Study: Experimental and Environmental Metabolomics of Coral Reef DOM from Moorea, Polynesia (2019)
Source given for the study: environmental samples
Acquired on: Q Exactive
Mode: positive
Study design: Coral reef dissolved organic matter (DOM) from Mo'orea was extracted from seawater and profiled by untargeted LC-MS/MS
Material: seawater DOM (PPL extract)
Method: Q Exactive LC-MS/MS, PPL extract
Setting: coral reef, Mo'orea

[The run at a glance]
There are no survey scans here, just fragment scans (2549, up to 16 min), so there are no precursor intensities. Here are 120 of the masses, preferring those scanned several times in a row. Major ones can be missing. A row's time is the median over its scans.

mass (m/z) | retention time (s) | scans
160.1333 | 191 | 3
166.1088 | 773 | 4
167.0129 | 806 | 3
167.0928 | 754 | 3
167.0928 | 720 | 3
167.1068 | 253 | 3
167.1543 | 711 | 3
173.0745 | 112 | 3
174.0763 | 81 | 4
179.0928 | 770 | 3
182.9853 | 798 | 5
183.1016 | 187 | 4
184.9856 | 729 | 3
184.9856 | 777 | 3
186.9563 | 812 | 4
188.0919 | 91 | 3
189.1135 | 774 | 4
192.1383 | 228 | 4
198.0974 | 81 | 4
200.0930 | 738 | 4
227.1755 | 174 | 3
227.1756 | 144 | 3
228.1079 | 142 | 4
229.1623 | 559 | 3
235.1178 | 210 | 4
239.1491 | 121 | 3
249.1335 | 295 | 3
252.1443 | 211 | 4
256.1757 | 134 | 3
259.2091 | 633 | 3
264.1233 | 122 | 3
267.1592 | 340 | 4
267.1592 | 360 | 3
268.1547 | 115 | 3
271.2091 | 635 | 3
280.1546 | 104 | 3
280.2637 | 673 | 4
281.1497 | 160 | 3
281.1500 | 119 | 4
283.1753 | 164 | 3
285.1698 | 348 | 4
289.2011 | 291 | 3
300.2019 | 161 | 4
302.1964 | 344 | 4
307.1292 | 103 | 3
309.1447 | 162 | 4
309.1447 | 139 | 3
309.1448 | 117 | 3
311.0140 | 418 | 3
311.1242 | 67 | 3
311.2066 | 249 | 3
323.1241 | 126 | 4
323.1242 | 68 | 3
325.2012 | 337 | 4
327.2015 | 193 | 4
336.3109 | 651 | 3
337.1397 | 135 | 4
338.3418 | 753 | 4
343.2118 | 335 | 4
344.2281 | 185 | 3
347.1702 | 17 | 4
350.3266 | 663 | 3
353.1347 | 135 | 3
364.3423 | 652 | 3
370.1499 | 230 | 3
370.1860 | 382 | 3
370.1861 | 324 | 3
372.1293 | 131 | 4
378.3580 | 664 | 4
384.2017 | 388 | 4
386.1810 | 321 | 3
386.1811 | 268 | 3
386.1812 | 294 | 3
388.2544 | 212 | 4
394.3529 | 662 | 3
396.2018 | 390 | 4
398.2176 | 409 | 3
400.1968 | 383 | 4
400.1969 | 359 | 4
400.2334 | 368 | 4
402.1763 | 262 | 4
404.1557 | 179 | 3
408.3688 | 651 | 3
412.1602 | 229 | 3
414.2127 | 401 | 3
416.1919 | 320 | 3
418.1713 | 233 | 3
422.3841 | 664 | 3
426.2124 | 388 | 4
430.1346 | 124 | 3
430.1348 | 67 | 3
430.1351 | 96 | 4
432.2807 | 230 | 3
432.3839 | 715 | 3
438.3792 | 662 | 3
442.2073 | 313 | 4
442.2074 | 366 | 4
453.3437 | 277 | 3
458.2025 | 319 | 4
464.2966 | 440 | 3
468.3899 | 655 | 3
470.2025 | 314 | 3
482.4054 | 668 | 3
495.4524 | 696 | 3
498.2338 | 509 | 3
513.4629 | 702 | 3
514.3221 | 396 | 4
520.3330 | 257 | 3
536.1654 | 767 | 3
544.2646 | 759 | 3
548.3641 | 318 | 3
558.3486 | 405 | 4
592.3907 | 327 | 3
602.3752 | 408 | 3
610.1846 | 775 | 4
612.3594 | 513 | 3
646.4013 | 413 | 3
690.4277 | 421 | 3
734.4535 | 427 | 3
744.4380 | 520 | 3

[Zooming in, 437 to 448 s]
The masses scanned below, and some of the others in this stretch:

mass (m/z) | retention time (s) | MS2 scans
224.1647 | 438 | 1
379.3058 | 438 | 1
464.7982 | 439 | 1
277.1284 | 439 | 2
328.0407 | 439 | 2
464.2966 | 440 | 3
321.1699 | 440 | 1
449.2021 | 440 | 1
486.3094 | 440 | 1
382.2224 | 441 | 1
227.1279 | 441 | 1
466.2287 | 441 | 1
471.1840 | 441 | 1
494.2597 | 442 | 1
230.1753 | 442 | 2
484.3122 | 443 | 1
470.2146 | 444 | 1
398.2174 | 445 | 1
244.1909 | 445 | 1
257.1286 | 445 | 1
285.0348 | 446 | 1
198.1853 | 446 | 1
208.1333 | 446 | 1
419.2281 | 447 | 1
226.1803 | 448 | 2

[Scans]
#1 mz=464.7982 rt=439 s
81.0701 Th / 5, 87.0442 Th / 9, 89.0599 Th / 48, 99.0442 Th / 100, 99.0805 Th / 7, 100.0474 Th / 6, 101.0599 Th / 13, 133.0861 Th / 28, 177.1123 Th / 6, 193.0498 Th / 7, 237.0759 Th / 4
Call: Small ions: 133.0861 C6H13O3+, 101.0599 C5H9O2+, 99.0442 C5H7O2+, 89.0599 C4H9O2+, 87.0442 C4H7O2+. Possible markers: 133.0861 (polyethylene glycol unit), 89.0599 (polyethylene glycol unit). No confident formula. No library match.

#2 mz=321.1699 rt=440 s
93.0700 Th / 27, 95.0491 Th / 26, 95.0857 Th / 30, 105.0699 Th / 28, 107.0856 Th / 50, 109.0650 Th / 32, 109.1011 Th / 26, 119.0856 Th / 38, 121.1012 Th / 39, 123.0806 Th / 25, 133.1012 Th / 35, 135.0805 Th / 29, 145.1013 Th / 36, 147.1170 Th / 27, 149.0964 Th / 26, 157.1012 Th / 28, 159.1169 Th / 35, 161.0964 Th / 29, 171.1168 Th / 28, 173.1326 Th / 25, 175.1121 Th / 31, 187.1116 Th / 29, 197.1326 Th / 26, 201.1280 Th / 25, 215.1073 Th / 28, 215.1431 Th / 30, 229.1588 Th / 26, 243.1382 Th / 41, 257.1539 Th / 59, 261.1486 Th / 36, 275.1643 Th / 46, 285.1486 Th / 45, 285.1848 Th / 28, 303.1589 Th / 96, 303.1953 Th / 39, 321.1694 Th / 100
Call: Fragments: 303.1589 C18H23O4+, 275.1643 C17H23O3+, 257.1539 C17H21O2+, 107.0856 C8H11+. Likely formula C18H24O5 ([M+H]+, ion C18H25O5+).

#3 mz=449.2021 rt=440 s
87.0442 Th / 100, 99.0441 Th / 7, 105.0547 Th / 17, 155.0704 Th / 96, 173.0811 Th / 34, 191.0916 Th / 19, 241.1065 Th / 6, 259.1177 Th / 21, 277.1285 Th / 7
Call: Peaks explained: 173.0811 C8H13O4+, 155.0704 C8H11O3+, 87.0442 C4H7O2+. Tentatively CC(O)CC(=O)OC(C)CC(=O)OC(C)CC(=O)OC(C)CC(=O)OC(C)CC(=O)O (C20H32O11, [M+H]+). Likely class: Carboxylic acids and derivatives.
Possible structures (probability):
- CC(O)CC(=O)OC(C)CC(=O)OC(C)CC(=O)OC(C)CC(=O)OC(C)CC(=O)O as [M+H]+: 51%
- CC(O)CC(=O)OC(C)CC(=O)OCC(OC(=O)CC(C)OC(=O)CC(C)O)C(O)CO as [M+H-H2O]+: 6%
- CC(O)CC(=O)OC(C)CC(=O)OCC(O)C(O)COC(=O)CC(C)OC(=O)CC(C)O as [M+H-H2O]+: 5%
- CC(O)CC(=O)OC(C)CC(=O)OC(CO)C(CO)OC(=O)CC(C)OC(=O)CC(C)O as [M+H-H2O]+: 5%
- CC(O)CC(=O)OCC(OC(=O)CC(C)O)C(COC(=O)CC(C)O)OC(=O)CC(C)O as [M+H-H2O]+: 4%
- none of these: 29%

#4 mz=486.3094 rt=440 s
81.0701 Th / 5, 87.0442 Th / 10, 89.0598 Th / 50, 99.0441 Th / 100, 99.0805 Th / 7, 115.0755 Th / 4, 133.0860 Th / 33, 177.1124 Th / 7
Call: Small ions: 133.0860 C6H13O3+, 99.0805 C6H11O+, 99.0441 C5H7O2+, 89.0598 C4H9O2+, 87.0442 C4H7O2+. Possible markers: 133.0860 (polyethylene glycol unit), 89.0598 (polyethylene glycol unit). No confident formula. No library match.

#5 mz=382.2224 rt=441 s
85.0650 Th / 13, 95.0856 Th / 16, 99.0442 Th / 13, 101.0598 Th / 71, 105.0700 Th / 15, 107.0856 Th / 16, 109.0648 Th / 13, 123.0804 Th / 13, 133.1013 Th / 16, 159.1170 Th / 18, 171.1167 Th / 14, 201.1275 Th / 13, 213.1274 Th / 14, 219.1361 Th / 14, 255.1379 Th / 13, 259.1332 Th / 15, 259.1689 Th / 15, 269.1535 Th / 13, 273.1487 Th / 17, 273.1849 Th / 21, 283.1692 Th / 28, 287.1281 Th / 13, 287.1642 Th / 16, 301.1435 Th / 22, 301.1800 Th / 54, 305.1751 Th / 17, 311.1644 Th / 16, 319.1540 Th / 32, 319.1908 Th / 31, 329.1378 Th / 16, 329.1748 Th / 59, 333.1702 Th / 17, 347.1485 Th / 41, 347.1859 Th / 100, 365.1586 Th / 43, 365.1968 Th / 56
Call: Fragments: 347.1859 C20H27O5+, 329.1748 C20H25O4+, 101.0598 C5H9O2+. Likely formula C20H28O6 ([M+NH4]+, ion C20H32NO6+).

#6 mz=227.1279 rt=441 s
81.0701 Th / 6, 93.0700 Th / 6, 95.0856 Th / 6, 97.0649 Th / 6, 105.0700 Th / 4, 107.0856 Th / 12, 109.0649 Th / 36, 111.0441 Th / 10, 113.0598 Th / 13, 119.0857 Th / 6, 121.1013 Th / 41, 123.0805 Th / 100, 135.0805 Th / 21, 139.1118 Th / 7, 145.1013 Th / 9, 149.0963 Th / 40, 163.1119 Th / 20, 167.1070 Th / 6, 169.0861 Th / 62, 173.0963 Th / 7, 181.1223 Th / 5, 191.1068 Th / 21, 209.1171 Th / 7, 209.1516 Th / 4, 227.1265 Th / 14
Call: Fragments: 169.0861 C9H13O3+, 123.0805 C8H11O+, 121.1013 C9H13+. Ion formula C12H19O4+; adduct and structure open.

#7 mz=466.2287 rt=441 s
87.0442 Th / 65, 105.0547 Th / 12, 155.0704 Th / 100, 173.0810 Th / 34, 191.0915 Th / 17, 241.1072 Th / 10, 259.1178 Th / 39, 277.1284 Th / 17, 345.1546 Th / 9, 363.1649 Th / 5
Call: Appears at about the same time as scan 3, and the two masses fit one molecule, C20H32O11, as [M+H]+ there and [M+NH4]+ here. Fragment formulas: 155.0704 C8H11O3+, 87.0442 C4H7O2+. Likely CC(O)CC(=O)OC(C)CC(=O)OC(C)CC(=O)OC(C)CC(=O)OC(C)CC(=O)O (C20H32O11, [M+NH4]+). Likely class: Carboxylic acids and derivatives.
Possible structures for C20H32O11 [M+NH4]+ (probability):
- CC(O)CC(=O)OC(C)CC(=O)OC(C)CC(=O)OC(C)CC(=O)OC(C)CC(=O)O: 74%
- none of these: 26%

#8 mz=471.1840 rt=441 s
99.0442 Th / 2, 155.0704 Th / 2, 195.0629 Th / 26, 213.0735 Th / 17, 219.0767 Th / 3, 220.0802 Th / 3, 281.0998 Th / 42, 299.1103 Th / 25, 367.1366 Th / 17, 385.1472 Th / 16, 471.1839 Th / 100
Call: Appears at about the same time as scan 7, and together they fit one molecule, C20H32O11, as [M+NH4]+ there and [M+Na]+ here. Fragments: 299.1103 C12H20NaO7+, 281.0998 C12H18NaO6+, 195.0629 C8H12NaO4+. Likely CC(O)CC(=O)OC(C)CC(=O)OC(C)CC(=O)OC(C)CC(=O)OC(C)CC(=O)O (C20H32O11, [M+Na]+). Likely class: Carboxylic acids and derivatives.
Possible structures for C20H32O11 [M+Na]+ (probability):
- CC(O)CC(=O)OC(C)CC(=O)OC(C)CC(=O)OC(C)CC(=O)OC(C)CC(=O)O: 77%
- none of these: 23%

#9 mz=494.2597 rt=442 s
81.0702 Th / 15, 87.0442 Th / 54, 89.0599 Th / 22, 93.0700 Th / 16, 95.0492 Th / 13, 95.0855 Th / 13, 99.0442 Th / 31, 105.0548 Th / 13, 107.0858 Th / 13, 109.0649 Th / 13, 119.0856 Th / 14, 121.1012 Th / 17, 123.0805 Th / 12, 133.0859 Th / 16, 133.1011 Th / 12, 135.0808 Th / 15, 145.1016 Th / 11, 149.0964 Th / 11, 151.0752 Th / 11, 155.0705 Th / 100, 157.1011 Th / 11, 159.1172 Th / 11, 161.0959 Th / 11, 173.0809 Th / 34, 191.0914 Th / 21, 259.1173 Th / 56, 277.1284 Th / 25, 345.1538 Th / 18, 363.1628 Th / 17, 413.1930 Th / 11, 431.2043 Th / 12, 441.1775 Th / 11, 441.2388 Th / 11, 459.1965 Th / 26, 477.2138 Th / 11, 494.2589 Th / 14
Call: Assigned ions: 259.1173 C12H19O6+, 155.0705 C8H11O3+, 87.0442 C4H7O2+. Likely formula C22H36O11 ([M+NH4]+, ion C22H40NO11+). Likely class: Carboxylic acids and derivatives.
Possible structures for C22H36O11 [M+NH4]+ (probability):
- CCOC(=O)CC(C)OC(=O)CC(C)OC(=O)CC(C)OC(=O)CC(C)OC(=O)CC(C)O (in silico): 13%
- none of these: 87%

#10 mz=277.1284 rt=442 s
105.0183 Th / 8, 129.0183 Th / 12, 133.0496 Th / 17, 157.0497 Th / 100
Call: Peaks explained: 157.0497 C7H9O4+, 133.0496 C5H9O4+. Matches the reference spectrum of Triethyl citrate. Formula C12H20O7, ion [M+H]+, structure CCOC(=O)CC(O)(CC(=O)OCC)C(=O)OCC. (Organic acids and derivatives / Carboxylic acids and derivatives)

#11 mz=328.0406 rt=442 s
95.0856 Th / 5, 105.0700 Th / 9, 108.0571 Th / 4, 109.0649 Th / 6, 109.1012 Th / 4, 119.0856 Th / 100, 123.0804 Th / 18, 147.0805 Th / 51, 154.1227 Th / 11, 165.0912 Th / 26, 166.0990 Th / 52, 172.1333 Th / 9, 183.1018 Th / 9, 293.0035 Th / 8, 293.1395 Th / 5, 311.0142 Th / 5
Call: Small ions: 123.0804 C8H11O+, 119.0856 C9H11+, 109.0649 C7H9O+, 105.0700 C8H9+, 95.0856 C7H11+. Ranked ion formulas (unconfirmed): C14H15ClNO4S+ 0.41. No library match.

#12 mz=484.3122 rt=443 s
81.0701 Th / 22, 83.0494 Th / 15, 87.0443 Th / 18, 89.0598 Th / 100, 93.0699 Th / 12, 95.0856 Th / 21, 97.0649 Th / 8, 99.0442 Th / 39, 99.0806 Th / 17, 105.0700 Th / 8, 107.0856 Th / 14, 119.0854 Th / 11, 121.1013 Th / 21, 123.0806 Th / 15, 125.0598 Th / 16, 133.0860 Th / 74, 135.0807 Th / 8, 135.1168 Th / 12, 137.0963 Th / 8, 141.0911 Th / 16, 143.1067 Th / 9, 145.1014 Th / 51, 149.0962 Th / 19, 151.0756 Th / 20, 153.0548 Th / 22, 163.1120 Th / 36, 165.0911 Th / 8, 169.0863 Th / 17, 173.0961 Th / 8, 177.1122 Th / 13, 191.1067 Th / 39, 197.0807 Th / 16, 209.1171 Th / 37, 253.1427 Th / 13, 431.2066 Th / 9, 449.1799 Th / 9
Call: Fragments: 191.1067 C12H15O2+, 145.1014 C11H13+, 133.0860 C6H13O3+, 89.0598 C4H9O2+. Likely formula C22H42O10 ([M+NH4]+, ion C22H46NO10+).

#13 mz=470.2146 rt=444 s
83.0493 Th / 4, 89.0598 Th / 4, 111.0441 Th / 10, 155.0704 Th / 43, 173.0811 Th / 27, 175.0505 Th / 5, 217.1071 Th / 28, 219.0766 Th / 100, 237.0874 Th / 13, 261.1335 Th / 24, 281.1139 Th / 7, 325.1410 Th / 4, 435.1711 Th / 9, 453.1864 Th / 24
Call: Ranked ion formulas (unconfirmed): C21H32N3O9+ 0.52. Assuming C21H32N3O9+: assigned ions: 219.0766 C11H11N2O3+, 217.1071 C10H17O5+, 173.0811 C8H13O4+, 155.0704 C8H11O3+. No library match.

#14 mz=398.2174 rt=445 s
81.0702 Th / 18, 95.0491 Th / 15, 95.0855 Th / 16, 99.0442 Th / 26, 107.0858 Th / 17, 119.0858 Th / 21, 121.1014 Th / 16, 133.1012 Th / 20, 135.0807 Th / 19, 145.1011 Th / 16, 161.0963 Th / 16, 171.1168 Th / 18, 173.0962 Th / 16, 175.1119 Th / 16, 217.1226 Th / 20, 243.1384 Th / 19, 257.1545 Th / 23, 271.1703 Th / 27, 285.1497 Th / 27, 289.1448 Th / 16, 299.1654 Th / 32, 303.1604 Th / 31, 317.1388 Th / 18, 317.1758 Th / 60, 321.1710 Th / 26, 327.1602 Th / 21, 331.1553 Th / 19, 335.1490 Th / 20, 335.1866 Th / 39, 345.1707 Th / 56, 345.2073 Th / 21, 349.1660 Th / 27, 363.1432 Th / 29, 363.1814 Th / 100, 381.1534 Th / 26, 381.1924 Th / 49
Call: Assigned ions: 381.1924 C20H29O7+, 363.1814 C20H27O6+, 345.1707 C20H25O5+, 317.1758 C19H25O4+. Likely formula C20H28O7 ([M+NH4]+, ion C20H32NO7+).

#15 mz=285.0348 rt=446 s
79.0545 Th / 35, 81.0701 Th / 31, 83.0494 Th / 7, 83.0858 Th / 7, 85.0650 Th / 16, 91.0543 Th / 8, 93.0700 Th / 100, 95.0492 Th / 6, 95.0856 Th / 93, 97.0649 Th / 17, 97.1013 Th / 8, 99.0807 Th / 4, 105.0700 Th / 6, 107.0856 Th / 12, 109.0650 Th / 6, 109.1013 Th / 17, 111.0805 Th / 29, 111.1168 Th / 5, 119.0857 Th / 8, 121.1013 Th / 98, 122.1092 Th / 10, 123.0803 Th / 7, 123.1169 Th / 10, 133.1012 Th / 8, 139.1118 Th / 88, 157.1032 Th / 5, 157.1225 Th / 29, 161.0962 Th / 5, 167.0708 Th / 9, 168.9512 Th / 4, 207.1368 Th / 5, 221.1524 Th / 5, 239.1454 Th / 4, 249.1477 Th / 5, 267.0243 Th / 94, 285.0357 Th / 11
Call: Neutral losses: H2O to 267.0243. Ranked ion formulas (unconfirmed): C13H14ClO3S+ 0.52; C10H14BrN4O+ 0.08. Assuming C13H14ClO3S+: assigned ions: 267.0243 C13H12ClO2S+, 121.1013 C9H13+, 95.0856 C7H11+, 93.0700 C7H9+. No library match.

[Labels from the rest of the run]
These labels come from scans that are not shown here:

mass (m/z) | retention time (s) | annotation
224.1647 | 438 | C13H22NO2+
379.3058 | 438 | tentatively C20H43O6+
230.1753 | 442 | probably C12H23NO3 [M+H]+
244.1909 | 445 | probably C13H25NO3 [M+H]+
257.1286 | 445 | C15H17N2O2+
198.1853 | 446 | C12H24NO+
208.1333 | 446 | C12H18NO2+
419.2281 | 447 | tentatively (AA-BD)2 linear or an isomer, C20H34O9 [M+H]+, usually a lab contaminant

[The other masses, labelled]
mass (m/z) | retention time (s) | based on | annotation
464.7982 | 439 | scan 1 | not assigned
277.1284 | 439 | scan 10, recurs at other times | putatively Triethyl citrate, C12H20O7 [M+H]+, usually a lab contaminant (perhaps background, or a peak's tail)
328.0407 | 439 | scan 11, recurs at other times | not assigned (perhaps background, or a peak's tail)
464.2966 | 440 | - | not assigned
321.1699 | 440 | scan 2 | probably C18H24O5 [M+H]+
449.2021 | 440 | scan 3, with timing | probably [M+H]+ of the molecule that gives 466.2287 (C20H32O11)
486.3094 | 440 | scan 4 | not assigned
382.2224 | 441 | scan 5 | probably C20H28O6 [M+NH4]+
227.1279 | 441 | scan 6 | C12H19O4+
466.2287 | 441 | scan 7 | likely CC(O)CC(=O)OC(C)CC(=O)OC(C)CC(=O)OC(C)CC(=O)OC(C)CC(=O)O, C20H32O11 [M+NH4]+
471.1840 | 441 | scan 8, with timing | probably [M+Na]+ of the molecule that gives 466.2287 (C20H32O11)
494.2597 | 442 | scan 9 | probably C22H36O11 [M+NH4]+
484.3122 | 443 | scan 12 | probably C22H42O10 [M+NH4]+
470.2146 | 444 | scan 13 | not assigned
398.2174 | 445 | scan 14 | probably C20H28O7 [M+NH4]+
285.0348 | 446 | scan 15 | not assigned
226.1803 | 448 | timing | probably [M+H-H2O]+ of the molecule that gives 244.1909 (C13H25NO3)

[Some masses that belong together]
- At 441 s, 3 masses probably come from one molecule, likely CC(O)CC(=O)OC(C)CC(=O)OC(C)CC(=O)OC(C)CC(=O)OC(C)CC(=O)O (C20H32O11): 466.2287 [M+NH4]+, 449.2021 [M+H]+ and 471.1840 [M+Na]+.
- At 445 s, 2 masses probably come from one molecule, C13H25NO3: 244.1909 [M+H]+ and 226.1803 [M+H-H2O]+.